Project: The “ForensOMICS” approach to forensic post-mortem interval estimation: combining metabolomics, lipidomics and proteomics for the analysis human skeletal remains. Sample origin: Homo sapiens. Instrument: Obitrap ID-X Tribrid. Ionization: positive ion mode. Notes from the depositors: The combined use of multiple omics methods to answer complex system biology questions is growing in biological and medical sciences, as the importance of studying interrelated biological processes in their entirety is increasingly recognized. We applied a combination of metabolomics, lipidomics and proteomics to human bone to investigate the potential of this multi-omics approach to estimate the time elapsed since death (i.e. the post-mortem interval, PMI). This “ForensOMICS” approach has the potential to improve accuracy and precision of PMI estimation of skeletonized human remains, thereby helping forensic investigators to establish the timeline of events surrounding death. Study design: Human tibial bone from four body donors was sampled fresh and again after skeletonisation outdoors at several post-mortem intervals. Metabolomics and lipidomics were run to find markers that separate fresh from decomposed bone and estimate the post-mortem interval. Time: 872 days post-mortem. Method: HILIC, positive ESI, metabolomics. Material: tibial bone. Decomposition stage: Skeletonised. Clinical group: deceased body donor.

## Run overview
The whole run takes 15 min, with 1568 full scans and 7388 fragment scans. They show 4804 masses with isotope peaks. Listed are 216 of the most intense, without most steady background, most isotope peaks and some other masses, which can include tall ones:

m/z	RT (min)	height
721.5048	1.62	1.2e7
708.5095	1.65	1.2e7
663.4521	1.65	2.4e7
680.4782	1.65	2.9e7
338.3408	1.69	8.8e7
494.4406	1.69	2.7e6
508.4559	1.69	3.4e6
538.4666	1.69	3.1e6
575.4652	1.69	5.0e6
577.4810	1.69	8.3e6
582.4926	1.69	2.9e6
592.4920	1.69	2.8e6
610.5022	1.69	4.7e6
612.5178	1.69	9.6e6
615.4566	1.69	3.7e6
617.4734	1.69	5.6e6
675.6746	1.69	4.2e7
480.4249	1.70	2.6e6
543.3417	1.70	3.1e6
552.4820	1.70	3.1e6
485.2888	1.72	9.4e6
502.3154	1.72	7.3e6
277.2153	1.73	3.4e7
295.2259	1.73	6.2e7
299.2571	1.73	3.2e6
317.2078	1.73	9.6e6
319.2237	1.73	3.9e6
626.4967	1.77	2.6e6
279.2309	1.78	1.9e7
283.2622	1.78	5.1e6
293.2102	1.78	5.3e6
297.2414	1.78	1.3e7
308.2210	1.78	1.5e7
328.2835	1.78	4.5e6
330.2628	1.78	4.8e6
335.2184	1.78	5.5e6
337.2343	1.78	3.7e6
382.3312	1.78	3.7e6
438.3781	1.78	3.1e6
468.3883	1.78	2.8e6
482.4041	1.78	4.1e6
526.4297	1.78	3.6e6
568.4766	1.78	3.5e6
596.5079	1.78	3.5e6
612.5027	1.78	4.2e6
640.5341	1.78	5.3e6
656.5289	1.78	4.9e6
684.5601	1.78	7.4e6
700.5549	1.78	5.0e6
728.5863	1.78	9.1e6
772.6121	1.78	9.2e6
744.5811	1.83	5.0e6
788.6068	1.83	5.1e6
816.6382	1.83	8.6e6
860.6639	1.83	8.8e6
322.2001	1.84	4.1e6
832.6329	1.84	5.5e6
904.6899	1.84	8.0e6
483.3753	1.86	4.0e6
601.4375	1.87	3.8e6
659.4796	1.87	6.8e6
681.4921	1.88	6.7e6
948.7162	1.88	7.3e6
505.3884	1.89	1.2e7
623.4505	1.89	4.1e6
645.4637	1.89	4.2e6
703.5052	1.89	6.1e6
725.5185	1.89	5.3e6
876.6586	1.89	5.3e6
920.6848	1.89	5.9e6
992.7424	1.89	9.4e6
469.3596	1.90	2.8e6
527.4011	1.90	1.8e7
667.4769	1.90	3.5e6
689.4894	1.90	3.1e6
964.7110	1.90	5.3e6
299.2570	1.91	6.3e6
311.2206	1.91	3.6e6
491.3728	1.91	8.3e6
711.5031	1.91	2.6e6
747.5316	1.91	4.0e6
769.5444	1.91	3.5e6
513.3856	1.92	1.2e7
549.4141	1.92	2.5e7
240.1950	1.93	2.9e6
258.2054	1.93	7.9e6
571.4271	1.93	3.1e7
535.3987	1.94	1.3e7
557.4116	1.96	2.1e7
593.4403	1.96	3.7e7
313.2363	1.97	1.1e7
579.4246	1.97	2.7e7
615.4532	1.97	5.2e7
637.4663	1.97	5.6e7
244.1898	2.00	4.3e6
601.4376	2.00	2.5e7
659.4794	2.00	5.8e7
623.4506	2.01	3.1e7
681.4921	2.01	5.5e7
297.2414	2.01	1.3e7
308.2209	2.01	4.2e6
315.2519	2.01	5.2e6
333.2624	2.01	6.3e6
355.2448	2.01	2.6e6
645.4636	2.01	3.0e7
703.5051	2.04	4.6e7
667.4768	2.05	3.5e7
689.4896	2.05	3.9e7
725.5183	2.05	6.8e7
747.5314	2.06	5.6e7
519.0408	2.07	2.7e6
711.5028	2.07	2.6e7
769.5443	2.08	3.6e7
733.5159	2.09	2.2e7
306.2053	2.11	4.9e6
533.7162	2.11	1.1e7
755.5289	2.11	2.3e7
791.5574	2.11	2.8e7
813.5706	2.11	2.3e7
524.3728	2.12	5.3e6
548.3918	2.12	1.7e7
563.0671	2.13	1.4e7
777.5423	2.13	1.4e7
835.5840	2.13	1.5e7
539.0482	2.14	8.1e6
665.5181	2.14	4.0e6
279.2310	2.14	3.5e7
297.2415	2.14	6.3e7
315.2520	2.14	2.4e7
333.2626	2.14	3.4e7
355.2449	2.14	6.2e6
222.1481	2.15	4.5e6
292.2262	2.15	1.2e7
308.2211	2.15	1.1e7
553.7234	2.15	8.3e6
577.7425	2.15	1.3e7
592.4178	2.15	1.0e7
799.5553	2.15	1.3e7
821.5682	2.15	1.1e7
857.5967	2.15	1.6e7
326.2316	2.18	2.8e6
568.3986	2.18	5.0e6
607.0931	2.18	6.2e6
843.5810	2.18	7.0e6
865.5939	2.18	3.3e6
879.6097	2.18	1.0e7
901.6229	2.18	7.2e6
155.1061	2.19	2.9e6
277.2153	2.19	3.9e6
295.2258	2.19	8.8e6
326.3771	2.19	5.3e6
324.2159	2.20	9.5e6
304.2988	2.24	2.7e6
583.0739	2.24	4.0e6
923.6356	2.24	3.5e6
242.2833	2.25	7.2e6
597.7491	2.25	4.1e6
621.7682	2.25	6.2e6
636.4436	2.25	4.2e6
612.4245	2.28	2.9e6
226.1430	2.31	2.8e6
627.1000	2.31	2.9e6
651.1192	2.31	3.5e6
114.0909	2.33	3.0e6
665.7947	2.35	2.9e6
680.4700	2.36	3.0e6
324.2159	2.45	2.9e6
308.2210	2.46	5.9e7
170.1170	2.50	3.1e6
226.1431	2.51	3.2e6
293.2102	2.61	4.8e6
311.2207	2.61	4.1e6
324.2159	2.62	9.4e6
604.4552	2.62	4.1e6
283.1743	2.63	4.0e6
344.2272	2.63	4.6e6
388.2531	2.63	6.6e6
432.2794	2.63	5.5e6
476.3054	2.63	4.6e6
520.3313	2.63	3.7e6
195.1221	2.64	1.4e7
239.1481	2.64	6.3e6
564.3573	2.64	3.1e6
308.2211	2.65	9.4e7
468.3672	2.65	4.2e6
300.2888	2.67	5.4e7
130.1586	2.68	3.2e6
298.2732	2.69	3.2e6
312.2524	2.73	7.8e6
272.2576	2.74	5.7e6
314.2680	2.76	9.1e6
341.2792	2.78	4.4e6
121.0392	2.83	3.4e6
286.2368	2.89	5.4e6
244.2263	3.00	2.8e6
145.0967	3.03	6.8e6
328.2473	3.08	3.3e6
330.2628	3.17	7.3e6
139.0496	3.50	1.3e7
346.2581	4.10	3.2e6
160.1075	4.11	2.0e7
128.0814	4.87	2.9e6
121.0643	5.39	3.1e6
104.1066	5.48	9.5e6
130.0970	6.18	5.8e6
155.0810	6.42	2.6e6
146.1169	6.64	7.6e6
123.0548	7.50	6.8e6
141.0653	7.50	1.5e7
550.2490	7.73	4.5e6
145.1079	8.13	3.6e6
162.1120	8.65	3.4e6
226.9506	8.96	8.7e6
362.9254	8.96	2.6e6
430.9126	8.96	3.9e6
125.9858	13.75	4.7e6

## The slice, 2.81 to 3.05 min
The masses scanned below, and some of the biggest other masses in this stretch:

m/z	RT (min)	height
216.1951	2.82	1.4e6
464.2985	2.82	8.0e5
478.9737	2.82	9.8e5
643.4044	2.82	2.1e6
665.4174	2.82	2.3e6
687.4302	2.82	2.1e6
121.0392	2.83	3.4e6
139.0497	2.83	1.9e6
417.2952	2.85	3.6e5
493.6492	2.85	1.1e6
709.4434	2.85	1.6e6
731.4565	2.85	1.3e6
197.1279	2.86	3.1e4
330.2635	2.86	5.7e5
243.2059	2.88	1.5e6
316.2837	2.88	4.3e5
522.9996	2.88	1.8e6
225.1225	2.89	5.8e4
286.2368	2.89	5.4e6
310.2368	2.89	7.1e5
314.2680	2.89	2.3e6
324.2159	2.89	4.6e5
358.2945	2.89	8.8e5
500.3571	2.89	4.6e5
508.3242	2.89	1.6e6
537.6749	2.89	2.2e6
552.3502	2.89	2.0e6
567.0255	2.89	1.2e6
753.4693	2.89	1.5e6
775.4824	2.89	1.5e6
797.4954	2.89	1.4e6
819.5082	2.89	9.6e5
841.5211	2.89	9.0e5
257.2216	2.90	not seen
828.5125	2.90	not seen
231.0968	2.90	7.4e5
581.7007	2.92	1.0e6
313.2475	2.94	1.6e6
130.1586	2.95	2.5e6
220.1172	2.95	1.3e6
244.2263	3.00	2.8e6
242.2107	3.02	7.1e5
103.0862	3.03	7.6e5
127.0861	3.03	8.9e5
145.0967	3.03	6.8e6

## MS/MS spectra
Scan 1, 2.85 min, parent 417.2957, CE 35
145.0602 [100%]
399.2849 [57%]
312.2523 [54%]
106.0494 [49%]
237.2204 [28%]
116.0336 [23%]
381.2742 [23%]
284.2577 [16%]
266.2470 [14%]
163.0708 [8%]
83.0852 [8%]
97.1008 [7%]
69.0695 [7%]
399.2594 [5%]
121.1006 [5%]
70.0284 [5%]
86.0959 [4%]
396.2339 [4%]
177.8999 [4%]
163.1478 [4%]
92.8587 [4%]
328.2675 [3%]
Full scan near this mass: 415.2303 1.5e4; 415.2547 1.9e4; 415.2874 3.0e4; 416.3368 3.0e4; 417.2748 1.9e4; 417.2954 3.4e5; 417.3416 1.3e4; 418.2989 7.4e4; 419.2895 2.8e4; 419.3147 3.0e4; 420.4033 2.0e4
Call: C21H41N2O6+; most likely C21H40N2O6 as [M+H]+. No structure assigned. Likely class: Carboxylic acids and derivatives. This scan alone may not settle the call.
Candidates for C21H40N2O6 [M+H]+, with the chance of each: CCCCCCCCCCCCCC(O)CC(=O)NCC(=O)NC(CO)C(=O)O (in silico): 0.12; CC(C)CCCCCCCCCCC(O)CC(=O)NCC(=O)NC(CO)C(=O)O (in silico): 0.05; not listed: 0.83
Peaks: 312.2523 C18H34NO3+; 284.2577 C17H34NO2+; 266.2470 C17H32NO+; 237.2204 C16H29O+; 163.0708 C5H11N2O4+; 145.0602 C5H9N2O3+; 121.1006 C9H13+; 116.0336 C4H6NO3+; 106.0494 C3H8NO3+; 97.1008 C7H13+; 86.0959 C5H12N+; 83.0852 C6H11+; 70.0284 C3H4NO+; 69.0695 C5H9+

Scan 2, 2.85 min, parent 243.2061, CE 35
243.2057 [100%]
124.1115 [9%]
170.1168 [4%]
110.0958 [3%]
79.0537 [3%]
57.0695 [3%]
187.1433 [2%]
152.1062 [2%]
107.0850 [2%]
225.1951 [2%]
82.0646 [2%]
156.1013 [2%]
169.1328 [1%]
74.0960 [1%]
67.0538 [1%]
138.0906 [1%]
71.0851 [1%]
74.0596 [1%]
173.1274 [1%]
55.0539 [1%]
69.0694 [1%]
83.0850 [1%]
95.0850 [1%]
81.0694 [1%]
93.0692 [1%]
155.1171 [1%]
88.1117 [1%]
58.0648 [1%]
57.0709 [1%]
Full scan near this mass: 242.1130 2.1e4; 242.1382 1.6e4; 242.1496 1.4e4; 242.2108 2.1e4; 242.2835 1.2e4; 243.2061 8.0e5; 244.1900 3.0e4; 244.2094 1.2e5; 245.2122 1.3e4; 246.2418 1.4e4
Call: C13H27N2O2+; most likely C13H26N2O2 as [M+H]+. No structure assigned.
Peaks: 243.2057 precursor; 225.1951 C13H25N2O+ (H2O lost); 187.1433 C9H19N2O2+ (C4H8 lost); 173.1274 C8H17N2O2+ (C5H10 lost); 170.1168 C9H16NO2+ (C4H11N lost); 169.1328 C9H17N2O+ (C4H10O lost); 156.1013 C8H14NO2+ (C5H13N lost); 155.1171 C8H15N2O+ (C5H12O lost); 124.1115 C8H14N+; 110.0958 C7H12N+; 107.0850 C8H11+; 95.0850 C7H11+; 93.0692 C7H9+; 88.1117 C5H14N+; 83.0850 C6H11+; 82.0646 C5H8N+; 81.0694 C6H9+; 79.0537 C6H7+; 74.0960 C4H12N+; 74.0596 C3H8NO+; 71.0851 C5H11+; 69.0694 C5H9+; 67.0538 C5H7+; 58.0648 C3H8N+; 57.0695 C4H9+; 55.0539 C4H7+

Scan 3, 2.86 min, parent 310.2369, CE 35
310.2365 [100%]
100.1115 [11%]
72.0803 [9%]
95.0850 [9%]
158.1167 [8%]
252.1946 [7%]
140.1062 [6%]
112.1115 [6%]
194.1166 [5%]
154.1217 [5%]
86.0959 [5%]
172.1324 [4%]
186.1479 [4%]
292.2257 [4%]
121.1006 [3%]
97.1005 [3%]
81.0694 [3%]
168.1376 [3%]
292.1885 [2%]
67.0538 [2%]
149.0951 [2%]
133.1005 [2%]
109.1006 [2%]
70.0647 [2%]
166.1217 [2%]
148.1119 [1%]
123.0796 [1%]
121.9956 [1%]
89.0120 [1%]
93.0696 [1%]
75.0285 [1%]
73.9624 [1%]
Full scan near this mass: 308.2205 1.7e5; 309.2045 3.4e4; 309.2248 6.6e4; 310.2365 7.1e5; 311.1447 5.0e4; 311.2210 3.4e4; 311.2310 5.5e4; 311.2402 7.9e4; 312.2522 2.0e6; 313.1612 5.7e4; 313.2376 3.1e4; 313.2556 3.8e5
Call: Tentative composition C18H32NO3+.
Peaks: 310.2365 precursor; 292.2257 C18H30NO2+ (H2O lost); 252.1946 C15H26NO2+ (C3H6O lost); 194.1166 C11H16NO2+; 186.1479 C10H20NO2+; 172.1324 C9H18NO2+; 168.1376 C10H18NO+; 166.1217 C10H16NO+; 158.1167 C8H16NO2+; 154.1217 C9H16NO+; 149.0951 C10H13O+; 148.1119 C10H14N+; 140.1062 C8H14NO+; 133.1005 C10H13+; 123.0796 C8H11O+; 121.1006 C9H13+; 112.1115 C7H14N+; 109.1006 C8H13+; 100.1115 C6H14N+; 97.1005 C7H13+; 95.0850 C7H11+; 93.0696 C7H9+; 86.0959 C5H12N+; 81.0694 C6H9+; 72.0803 C4H10N+; 70.0647 C4H8N+; 67.0538 C5H7+

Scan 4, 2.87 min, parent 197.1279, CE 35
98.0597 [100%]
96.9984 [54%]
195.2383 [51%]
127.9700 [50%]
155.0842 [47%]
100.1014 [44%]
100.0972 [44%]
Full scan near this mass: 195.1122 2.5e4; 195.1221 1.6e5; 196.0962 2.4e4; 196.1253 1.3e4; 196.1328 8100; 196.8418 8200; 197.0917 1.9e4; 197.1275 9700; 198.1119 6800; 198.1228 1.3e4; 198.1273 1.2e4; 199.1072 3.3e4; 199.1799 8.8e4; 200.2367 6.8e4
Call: Tentative composition C10H17N2O2+. Much of the strong signal is not assigned to this ion. The spectrum may be mixed.

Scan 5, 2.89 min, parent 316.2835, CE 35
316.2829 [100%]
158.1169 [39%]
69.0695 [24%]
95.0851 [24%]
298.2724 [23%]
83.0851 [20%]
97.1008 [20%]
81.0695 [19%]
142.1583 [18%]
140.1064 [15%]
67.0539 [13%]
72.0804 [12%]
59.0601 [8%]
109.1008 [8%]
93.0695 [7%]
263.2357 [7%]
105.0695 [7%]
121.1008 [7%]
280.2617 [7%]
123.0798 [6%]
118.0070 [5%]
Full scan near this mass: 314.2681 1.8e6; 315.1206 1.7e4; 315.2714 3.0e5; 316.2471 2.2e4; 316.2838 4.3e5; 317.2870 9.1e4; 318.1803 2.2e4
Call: C18H38NO3+; most likely C18H37NO3 as [M+H]+. No structure assigned. Likely class: Fatty Acyls.
Peaks: 316.2829 precursor; 298.2724 C18H36NO2+ (H2O lost); 280.2617 C18H34NO+ (2 H2O lost); 263.2357 C18H31O+ (2 H2O + NH3 lost); 158.1169 C8H16NO2+; 142.1583 C9H20N+; 140.1064 C8H14NO+; 123.0798 C8H11O+; 121.1008 C9H13+; 109.1008 C8H13+; 105.0695 C8H9+; 97.1008 C7H13+; 95.0851 C7H11+; 93.0695 C7H9+; 83.0851 C6H11+; 81.0695 C6H9+; 72.0804 C4H10N+; 69.0695 C5H9+; 67.0539 C5H7+

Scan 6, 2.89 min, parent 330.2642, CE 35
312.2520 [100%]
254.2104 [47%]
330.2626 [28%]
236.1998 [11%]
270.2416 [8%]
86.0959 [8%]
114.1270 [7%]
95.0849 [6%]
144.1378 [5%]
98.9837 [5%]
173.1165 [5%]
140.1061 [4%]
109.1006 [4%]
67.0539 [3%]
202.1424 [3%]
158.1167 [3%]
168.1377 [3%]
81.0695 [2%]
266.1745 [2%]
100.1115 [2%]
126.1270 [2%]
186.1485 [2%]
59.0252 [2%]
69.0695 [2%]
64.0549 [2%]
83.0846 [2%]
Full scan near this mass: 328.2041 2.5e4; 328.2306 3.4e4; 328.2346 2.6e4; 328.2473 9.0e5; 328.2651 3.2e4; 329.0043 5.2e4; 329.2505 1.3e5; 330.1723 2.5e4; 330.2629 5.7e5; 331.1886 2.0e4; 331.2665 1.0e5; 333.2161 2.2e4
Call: C18H36NO4+; most likely C18H35NO4 as [M+H]+. No structure assigned.
Peaks: 330.2626 precursor; 312.2520 C18H34NO3+ (H2O lost); 270.2416 C16H32NO2+ (C2H4O2 lost); 254.2104 C15H28NO2+ (C3H8O2 lost); 236.1998 C15H26NO+; 173.1165 C9H17O3+; 144.1378 C8H18NO+; 114.1270 C7H16N+; 95.0849 C7H11+; 86.0959 C5H12N+

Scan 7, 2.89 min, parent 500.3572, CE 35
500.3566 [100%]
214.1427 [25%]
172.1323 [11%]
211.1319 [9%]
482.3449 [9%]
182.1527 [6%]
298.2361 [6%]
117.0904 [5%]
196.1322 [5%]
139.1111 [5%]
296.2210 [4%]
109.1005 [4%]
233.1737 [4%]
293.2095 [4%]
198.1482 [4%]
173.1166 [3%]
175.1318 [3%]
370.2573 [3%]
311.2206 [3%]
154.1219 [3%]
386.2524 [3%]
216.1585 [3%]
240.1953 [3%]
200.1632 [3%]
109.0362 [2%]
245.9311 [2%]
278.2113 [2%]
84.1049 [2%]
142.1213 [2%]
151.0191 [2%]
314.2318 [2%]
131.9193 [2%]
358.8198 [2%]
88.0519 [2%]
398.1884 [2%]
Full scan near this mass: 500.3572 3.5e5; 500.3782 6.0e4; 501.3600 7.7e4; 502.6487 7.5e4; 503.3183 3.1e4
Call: Tentative composition C27H50NO7+.
Peaks: 500.3566 precursor; 482.3449 C27H48NO6+ (H2O lost); 386.2524 C20H36NO6+; 370.2573 C20H36NO5+; 314.2318 C17H32NO4+; 311.2206 C18H31O4+; 298.2361 C17H32NO3+; 296.2210 C17H30NO3+; 293.2095 C18H29O3+; 240.1953 C14H26NO2+; 233.1737 C12H25O4+; 216.1585 C11H22NO3+; 214.1427 C11H20NO3+; 211.1319 C12H19O3+; 200.1632 C11H22NO2+; 198.1482 C11H20NO2+; 196.1322 C11H18NO2+; 182.1527 C11H20NO+; 175.1318 C9H19O3+; 173.1166 C9H17O3+; 172.1323 C9H18NO2+; 154.1219 C9H16NO+; 142.1213 C8H16NO+; 139.1111 C9H15O+; 117.0904 C6H13O2+; 109.1005 C8H13+

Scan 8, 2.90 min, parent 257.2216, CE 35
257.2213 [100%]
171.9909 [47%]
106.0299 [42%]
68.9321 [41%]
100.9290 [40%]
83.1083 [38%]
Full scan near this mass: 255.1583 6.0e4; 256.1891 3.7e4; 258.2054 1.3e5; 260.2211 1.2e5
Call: Tentative composition C14H29N2O2+. This scan alone may not settle the call. Much of the strong signal is not assigned to this ion.

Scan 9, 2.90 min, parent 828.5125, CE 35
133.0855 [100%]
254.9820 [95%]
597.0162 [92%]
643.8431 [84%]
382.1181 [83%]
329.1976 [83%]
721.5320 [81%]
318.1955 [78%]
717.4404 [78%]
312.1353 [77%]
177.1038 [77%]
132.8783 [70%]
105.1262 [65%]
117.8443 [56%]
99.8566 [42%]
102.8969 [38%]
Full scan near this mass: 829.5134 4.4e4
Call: Tentative composition C36H78NO19+. This scan alone may not settle the call.

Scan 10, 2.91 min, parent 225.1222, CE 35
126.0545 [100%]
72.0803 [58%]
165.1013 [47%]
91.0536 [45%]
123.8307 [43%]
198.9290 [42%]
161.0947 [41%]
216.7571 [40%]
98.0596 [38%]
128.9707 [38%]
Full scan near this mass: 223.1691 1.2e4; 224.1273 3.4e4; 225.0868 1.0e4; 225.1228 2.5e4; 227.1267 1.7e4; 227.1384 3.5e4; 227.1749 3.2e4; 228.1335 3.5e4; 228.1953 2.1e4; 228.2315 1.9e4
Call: Ion formula C11H17N2O3+; adduct and structure open. This scan alone may not settle the call.
Peaks: 165.1013 C9H13N2O+ (C2H4O2 lost); 126.0545 C6H8NO2+ (C5H9NO lost); 98.0596 C5H8NO+; 91.0536 C7H7+; 72.0803 C4H10N+

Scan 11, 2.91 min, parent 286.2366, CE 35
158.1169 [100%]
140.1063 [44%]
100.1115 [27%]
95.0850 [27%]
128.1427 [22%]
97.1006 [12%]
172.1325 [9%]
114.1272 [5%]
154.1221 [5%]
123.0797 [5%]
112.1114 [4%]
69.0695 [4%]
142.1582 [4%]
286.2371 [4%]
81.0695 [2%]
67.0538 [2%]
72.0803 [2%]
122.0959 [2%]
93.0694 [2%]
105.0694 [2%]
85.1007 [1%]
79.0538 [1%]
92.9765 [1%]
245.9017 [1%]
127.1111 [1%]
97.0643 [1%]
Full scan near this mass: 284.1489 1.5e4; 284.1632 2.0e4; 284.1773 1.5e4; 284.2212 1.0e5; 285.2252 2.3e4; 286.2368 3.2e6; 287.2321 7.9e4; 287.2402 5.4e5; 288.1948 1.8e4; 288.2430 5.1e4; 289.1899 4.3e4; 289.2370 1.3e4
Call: C16H32NO3+; most likely C16H31NO3 as [M+H]+. No structure assigned.
Peaks: 286.2371 precursor; 172.1325 C9H18NO2+; 158.1169 C8H16NO2+; 154.1221 C9H16NO+; 142.1582 C9H20N+; 140.1063 C8H14NO+; 128.1427 C8H18N+; 123.0797 C8H11O+; 114.1272 C7H16N+; 112.1114 C7H14N+; 100.1115 C6H14N+; 97.1006 C7H13+; 95.0850 C7H11+; 69.0695 C5H9+

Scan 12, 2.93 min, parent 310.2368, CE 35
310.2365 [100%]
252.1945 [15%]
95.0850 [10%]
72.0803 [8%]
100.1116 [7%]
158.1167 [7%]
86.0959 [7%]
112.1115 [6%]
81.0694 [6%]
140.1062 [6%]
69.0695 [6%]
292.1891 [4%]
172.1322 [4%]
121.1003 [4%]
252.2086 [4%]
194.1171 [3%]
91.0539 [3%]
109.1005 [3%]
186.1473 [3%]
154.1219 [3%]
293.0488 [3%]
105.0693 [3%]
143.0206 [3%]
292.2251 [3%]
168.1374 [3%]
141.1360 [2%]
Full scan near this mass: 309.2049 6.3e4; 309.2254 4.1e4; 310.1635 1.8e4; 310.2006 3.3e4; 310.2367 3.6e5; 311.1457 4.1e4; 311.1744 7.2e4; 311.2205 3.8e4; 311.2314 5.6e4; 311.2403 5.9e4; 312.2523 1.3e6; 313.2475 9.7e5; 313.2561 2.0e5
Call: Tentative composition C18H32NO3+.
Peaks: 310.2365 precursor; 292.2251 C18H30NO2+ (H2O lost); 252.1945 C15H26NO2+ (C3H6O lost); 194.1171 C11H16NO2+; 186.1473 C10H20NO2+; 172.1322 C9H18NO2+; 168.1374 C10H18NO+; 158.1167 C8H16NO2+; 154.1219 C9H16NO+; 140.1062 C8H14NO+; 121.1003 C9H13+; 112.1115 C7H14N+; 109.1005 C8H13+; 105.0693 C8H9+; 100.1116 C6H14N+; 95.0850 C7H11+; 91.0539 C7H7+; 86.0959 C5H12N+; 81.0694 C6H9+; 72.0803 C4H10N+; 69.0695 C5H9+

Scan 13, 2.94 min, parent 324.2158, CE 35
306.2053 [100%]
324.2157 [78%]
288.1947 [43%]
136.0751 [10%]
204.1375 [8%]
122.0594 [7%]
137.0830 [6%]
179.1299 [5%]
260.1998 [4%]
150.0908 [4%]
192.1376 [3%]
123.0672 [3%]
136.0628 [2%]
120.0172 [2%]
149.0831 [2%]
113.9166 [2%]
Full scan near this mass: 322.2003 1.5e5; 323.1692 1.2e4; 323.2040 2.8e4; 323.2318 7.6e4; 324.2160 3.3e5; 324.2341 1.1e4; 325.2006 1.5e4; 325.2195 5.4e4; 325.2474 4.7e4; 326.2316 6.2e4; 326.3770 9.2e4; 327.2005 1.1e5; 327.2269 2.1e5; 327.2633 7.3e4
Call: C18H30NO4+; most likely C18H29NO4 as [M+H]+. No structure assigned.
Peaks: 324.2157 precursor; 306.2053 C18H28NO3+ (H2O lost); 288.1947 C18H26NO2+ (2 H2O lost); 204.1375 C13H18NO+; 136.0751 C8H10NO+; 122.0594 C7H8NO+

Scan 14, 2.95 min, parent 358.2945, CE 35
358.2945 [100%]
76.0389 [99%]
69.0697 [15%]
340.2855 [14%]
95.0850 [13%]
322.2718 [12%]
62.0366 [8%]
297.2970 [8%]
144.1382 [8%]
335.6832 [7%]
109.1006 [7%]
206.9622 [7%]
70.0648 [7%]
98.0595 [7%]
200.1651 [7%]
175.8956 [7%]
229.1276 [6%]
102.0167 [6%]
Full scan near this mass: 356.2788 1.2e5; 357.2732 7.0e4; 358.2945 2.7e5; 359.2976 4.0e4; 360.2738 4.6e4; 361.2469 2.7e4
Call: Ion formula C20H40NO4+; adduct and structure open. Likely class: Carboxylic acids and derivatives.
Peaks: 358.2945 precursor; 322.2718 C20H36NO2+ (2 H2O lost); 144.1382 C8H18NO+; 109.1006 C8H13+; 98.0595 C5H8NO+; 95.0850 C7H11+; 76.0389 C2H6NO2+; 70.0648 C4H8N+; 69.0697 C5H9+

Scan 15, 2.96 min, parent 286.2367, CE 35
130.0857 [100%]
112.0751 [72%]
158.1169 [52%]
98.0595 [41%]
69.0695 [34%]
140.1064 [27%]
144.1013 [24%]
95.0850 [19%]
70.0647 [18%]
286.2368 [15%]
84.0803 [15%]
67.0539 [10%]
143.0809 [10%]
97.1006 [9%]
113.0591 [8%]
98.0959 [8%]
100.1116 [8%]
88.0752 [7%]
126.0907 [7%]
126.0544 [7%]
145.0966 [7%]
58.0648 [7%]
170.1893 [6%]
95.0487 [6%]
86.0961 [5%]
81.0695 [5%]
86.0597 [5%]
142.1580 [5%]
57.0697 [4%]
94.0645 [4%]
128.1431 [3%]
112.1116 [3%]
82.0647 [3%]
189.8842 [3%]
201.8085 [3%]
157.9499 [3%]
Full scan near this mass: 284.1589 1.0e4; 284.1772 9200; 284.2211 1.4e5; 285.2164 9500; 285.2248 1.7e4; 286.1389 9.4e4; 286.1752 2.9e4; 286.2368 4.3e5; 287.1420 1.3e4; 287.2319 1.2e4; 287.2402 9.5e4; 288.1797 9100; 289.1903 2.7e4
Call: Tentative composition C16H32NO3+.
Peaks: 286.2368 precursor; 170.1893 C11H24N+; 158.1169 C8H16NO2+; 144.1013 C7H14NO2+; 142.1580 C9H20N+; 140.1064 C8H14NO+; 130.0857 C6H12NO2+; 126.0907 C7H12NO+; 126.0544 C6H8NO2+; 113.0591 C6H9O2+; 112.0751 C6H10NO+; 100.1116 C6H14N+; 98.0959 C6H12N+; 98.0595 C5H8NO+; 97.1006 C7H13+; 95.0850 C7H11+; 95.0487 C6H7O+; 88.0752 C4H10NO+; 86.0961 C5H12N+; 86.0597 C4H8NO+; 84.0803 C5H10N+; 81.0695 C6H9+; 70.0647 C4H8N+; 69.0695 C5H9+; 67.0539 C5H7+; 58.0648 C3H8N+

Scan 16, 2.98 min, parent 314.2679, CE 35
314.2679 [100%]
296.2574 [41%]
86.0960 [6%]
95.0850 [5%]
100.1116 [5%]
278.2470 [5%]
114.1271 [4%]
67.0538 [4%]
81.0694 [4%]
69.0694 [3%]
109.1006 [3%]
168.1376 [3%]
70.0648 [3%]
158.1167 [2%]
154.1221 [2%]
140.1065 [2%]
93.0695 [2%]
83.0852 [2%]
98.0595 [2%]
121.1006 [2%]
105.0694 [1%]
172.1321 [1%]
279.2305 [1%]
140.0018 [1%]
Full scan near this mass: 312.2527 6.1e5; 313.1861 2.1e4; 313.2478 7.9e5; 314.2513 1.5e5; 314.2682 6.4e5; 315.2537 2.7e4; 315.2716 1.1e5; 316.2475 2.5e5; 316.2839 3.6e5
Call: Ion formula C18H36NO3+; adduct and structure open.
Peaks: 314.2679 precursor; 296.2574 C18H34NO2+ (H2O lost); 278.2470 C18H32NO+ (2 H2O lost); 168.1376 C10H18NO+; 158.1167 C8H16NO2+; 154.1221 C9H16NO+; 140.1065 C8H14NO+; 121.1006 C9H13+; 114.1271 C7H16N+; 109.1006 C8H13+; 100.1116 C6H14N+; 98.0595 C5H8NO+; 95.0850 C7H11+; 93.0695 C7H9+; 86.0960 C5H12N+; 83.0852 C6H11+; 81.0694 C6H9+; 70.0648 C4H8N+; 69.0694 C5H9+; 67.0538 C5H7+

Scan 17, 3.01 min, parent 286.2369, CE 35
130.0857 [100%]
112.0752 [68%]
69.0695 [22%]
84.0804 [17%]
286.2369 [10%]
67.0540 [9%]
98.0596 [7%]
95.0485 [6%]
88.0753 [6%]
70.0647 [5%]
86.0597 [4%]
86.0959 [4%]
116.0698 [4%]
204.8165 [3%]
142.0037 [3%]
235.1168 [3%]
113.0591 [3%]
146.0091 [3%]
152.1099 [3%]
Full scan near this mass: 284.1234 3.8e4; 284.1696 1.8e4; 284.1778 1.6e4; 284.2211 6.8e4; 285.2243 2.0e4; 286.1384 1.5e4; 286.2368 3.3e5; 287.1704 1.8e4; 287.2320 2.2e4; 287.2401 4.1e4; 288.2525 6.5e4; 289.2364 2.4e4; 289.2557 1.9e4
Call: Ion formula C16H32NO3+; adduct and structure open.
Peaks: 286.2369 precursor; 130.0857 C6H12NO2+; 112.0752 C6H10NO+; 98.0596 C5H8NO+; 95.0485 C6H7O+; 88.0753 C4H10NO+; 86.0597 C4H8NO+; 84.0804 C5H10N+; 70.0647 C4H8N+; 69.0695 C5H9+; 67.0540 C5H7+

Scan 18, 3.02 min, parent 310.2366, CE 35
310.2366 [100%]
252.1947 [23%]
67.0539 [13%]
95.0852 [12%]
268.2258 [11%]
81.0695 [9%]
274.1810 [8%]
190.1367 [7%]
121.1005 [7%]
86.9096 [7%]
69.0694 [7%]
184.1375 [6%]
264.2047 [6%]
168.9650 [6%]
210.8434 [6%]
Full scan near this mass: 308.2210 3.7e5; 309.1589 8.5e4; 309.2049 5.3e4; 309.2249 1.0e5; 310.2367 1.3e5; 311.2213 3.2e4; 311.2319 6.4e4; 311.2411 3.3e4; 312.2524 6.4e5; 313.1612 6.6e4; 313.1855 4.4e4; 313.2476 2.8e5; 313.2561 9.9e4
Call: Ion formula C18H32NO3+; adduct and structure open.
Peaks: 310.2366 precursor; 268.2258 C16H30NO2+ (C2H2O lost); 252.1947 C15H26NO2+ (C3H6O lost); 121.1005 C9H13+; 95.0852 C7H11+; 81.0695 C6H9+; 69.0694 C5H9+; 67.0539 C5H7+

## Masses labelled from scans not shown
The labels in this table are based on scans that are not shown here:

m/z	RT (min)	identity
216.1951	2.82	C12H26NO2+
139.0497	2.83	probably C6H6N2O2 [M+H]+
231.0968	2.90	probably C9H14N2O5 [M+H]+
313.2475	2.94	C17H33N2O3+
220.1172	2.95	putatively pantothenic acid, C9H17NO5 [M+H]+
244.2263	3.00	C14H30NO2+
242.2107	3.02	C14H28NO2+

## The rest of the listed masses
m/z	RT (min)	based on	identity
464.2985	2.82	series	likely an ethoxylated polymer, one of a series with steps of C2H4O
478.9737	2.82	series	likely an ethoxylated polymer, one of a series with steps of C2H4O
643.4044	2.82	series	likely an ethoxylated polymer, one of a series with steps of C2H4O
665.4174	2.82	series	likely an ethoxylated polymer, one of a series with steps of C2H4O
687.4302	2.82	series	likely an ethoxylated polymer, one of a series with steps of C2H4O
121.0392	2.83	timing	probably [M+H-H2O]+ of the molecule that gives 139.0497 (C6H6N2O2)
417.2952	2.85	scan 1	probably C21H40N2O6 [M+H]+
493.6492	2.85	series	likely an ethoxylated polymer, one of a series with steps of C2H4O
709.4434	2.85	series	likely an ethoxylated polymer, one of a series with steps of C2H4O
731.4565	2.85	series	likely an ethoxylated polymer, one of a series with steps of C2H4O
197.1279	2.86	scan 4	tentatively C10H17N2O2+ (the spectrum may be mixed)
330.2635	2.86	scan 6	probably C18H35NO4 [M+H]+
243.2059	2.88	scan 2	probably C13H26N2O2 [M+H]+
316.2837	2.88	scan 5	probably C18H37NO3 [M+H]+
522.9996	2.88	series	likely an ethoxylated polymer, one of a series with steps of C2H4O
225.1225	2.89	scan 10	probably C11H17N2O3+
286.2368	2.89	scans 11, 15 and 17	probably C16H31NO3 [M+H]+
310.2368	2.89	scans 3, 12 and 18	tentatively C18H32NO3+
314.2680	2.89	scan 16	C18H36NO3+
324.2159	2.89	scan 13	probably C18H29NO4 [M+H]+
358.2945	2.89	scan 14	C20H40NO4+
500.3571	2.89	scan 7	tentatively C27H50NO7+
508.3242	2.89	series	likely an ethoxylated polymer, one of a series with steps of C2H4O
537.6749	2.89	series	likely an ethoxylated polymer, one of a series with steps of C2H4O
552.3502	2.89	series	likely an ethoxylated polymer, one of a series with steps of C2H4O
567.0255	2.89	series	likely an ethoxylated polymer, one of a series with steps of C2H4O
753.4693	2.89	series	likely an ethoxylated polymer, one of a series with steps of C2H4O
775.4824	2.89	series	likely an ethoxylated polymer, one of a series with steps of C2H4O
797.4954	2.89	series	likely an ethoxylated polymer, one of a series with steps of C2H4O
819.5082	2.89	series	likely an ethoxylated polymer, one of a series with steps of C2H4O
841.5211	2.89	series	likely an ethoxylated polymer, one of a series with steps of C2H4O
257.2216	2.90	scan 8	tentatively C14H29N2O2+ (the spectrum may be mixed) (not in the survey scan, so doubtful)
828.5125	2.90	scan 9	tentatively C36H78NO19+ (not in the survey scan, so doubtful)
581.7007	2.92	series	likely an ethoxylated polymer, one of a series with steps of C2H4O
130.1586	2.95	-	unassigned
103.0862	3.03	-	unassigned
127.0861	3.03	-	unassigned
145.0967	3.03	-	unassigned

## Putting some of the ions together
- At 2.83 min, 2 masses probably come from one molecule, C6H6N2O2: 139.0497 [M+H]+ and 121.0392 [M+H-H2O]+.